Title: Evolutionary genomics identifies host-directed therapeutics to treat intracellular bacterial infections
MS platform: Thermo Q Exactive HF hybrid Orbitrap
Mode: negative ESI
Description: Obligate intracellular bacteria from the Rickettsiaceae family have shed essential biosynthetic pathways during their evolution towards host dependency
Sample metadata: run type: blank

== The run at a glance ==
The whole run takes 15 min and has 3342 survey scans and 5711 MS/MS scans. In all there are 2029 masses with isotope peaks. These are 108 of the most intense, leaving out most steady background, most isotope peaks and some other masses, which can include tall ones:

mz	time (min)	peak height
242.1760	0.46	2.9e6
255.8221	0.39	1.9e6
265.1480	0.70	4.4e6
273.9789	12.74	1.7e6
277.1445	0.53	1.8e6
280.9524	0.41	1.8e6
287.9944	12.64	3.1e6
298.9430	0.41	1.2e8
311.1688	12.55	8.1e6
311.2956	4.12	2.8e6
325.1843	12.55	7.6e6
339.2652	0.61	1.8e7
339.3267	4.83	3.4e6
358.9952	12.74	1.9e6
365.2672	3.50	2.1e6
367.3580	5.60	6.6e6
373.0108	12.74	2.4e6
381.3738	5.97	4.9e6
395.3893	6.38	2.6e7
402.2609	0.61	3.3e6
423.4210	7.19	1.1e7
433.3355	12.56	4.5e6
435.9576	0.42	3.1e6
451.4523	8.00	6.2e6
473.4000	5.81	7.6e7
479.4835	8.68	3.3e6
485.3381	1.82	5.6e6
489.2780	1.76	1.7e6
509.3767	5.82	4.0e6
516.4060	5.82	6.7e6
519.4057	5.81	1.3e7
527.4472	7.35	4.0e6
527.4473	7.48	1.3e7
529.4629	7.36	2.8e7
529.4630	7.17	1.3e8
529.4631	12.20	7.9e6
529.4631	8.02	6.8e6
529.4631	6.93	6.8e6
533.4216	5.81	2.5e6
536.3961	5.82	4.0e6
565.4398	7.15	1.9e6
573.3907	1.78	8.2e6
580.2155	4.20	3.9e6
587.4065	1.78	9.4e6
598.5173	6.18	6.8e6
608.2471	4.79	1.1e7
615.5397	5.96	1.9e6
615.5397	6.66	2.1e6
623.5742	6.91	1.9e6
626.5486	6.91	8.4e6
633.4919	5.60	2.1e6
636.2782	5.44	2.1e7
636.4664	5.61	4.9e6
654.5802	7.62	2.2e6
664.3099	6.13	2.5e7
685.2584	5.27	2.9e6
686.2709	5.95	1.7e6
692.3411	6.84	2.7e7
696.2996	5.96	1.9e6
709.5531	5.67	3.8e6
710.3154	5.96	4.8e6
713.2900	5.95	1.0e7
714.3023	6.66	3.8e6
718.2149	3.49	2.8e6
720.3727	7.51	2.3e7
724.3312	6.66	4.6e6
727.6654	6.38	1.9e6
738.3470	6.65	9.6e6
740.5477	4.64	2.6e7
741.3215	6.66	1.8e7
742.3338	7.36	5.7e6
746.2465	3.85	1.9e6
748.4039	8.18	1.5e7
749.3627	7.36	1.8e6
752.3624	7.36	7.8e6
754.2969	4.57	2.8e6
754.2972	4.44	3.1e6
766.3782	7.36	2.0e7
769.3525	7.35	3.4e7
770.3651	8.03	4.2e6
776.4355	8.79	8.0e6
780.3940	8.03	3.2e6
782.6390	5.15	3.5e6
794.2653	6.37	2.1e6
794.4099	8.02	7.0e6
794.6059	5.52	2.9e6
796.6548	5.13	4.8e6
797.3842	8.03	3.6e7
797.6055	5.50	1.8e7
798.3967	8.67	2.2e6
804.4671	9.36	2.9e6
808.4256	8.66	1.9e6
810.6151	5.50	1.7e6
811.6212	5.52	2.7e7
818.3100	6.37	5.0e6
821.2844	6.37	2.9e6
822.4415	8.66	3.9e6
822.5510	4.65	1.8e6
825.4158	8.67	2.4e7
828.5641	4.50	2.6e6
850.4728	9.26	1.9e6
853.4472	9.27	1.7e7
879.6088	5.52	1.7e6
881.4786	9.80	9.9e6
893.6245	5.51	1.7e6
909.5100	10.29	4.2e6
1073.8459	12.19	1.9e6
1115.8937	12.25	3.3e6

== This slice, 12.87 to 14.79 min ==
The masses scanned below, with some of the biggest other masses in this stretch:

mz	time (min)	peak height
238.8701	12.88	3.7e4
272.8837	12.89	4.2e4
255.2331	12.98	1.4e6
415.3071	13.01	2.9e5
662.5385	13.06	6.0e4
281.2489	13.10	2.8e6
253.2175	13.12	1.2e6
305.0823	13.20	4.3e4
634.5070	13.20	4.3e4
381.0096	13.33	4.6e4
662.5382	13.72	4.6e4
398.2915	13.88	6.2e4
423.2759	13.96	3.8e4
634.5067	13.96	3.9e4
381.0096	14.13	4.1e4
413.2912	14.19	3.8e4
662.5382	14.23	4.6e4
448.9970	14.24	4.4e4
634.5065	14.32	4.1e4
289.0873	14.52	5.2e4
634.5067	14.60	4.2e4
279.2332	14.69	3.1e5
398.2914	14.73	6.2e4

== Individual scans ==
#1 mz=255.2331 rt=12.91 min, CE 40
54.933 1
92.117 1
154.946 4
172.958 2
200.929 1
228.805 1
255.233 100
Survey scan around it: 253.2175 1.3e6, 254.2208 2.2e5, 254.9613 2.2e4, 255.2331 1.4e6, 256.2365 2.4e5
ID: Ion formula probably C16H31O2-.

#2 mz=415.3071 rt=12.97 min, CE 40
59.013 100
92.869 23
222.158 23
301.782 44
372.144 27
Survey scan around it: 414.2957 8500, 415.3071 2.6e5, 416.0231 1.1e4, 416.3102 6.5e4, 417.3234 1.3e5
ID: Ion formula probably C23H43O6-. This scan alone may not settle the call. Some main peaks are unassigned, so the spectrum may be mixed.

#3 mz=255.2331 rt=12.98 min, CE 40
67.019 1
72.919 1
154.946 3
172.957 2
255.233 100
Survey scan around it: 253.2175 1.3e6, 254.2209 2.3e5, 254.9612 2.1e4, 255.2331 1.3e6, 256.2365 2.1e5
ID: Ion formula probably C16H31O2-. This scan alone may not settle the call.

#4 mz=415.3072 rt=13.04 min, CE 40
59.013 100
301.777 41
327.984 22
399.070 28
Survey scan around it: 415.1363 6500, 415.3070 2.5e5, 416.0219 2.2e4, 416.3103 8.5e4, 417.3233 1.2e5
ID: Ion formula probably C23H43O6-. This scan alone may not settle the call.

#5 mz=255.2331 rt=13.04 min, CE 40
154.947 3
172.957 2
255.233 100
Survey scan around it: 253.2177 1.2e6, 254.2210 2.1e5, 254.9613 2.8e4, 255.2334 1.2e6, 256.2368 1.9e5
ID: Ion C16H31O2-, likely [M-H]- of C16H32O2; structure open.

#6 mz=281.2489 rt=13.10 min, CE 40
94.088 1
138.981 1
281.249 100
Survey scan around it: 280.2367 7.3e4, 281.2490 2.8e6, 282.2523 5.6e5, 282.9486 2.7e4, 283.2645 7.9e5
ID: Ion formula probably C18H33O2-. This scan alone may not settle the call.

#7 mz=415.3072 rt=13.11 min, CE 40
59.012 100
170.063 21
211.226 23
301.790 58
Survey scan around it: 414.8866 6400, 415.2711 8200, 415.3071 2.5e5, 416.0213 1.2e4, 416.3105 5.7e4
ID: Ion formula probably C23H43O6-. This scan alone may not settle the call. Some main peaks are unassigned, so the spectrum may be mixed.

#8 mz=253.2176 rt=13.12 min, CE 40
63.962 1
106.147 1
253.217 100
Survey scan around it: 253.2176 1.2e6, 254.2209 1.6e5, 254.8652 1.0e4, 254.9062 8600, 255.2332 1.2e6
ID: Ion formula probably C16H29O2-. This scan alone may not settle the call.

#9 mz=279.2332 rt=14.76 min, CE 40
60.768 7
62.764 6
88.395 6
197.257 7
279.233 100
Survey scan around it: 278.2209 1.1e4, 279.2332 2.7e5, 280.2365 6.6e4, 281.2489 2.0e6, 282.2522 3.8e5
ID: Ion formula probably C18H31O2-. This scan alone may not settle the call.

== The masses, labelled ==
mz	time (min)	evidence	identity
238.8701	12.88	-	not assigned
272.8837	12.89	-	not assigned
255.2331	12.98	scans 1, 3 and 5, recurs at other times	probably C16H32O2 [M-H]- (perhaps background, or a peak's tail)
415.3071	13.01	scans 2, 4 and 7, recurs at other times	tentatively C23H43O6- (the spectrum may be mixed) (perhaps background, or a peak's tail)
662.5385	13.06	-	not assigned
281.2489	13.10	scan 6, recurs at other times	tentatively C18H33O2- (perhaps background, or a peak's tail)
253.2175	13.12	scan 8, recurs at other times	tentatively C16H29O2- (perhaps background, or a peak's tail)
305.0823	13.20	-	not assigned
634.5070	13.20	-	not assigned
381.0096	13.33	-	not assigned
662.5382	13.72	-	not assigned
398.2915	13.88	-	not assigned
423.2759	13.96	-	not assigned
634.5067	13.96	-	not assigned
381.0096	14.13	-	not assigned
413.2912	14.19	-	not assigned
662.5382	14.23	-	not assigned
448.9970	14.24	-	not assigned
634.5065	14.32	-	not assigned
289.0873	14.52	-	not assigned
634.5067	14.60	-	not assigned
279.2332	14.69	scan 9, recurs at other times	tentatively C18H31O2- (perhaps background, or a peak's tail)
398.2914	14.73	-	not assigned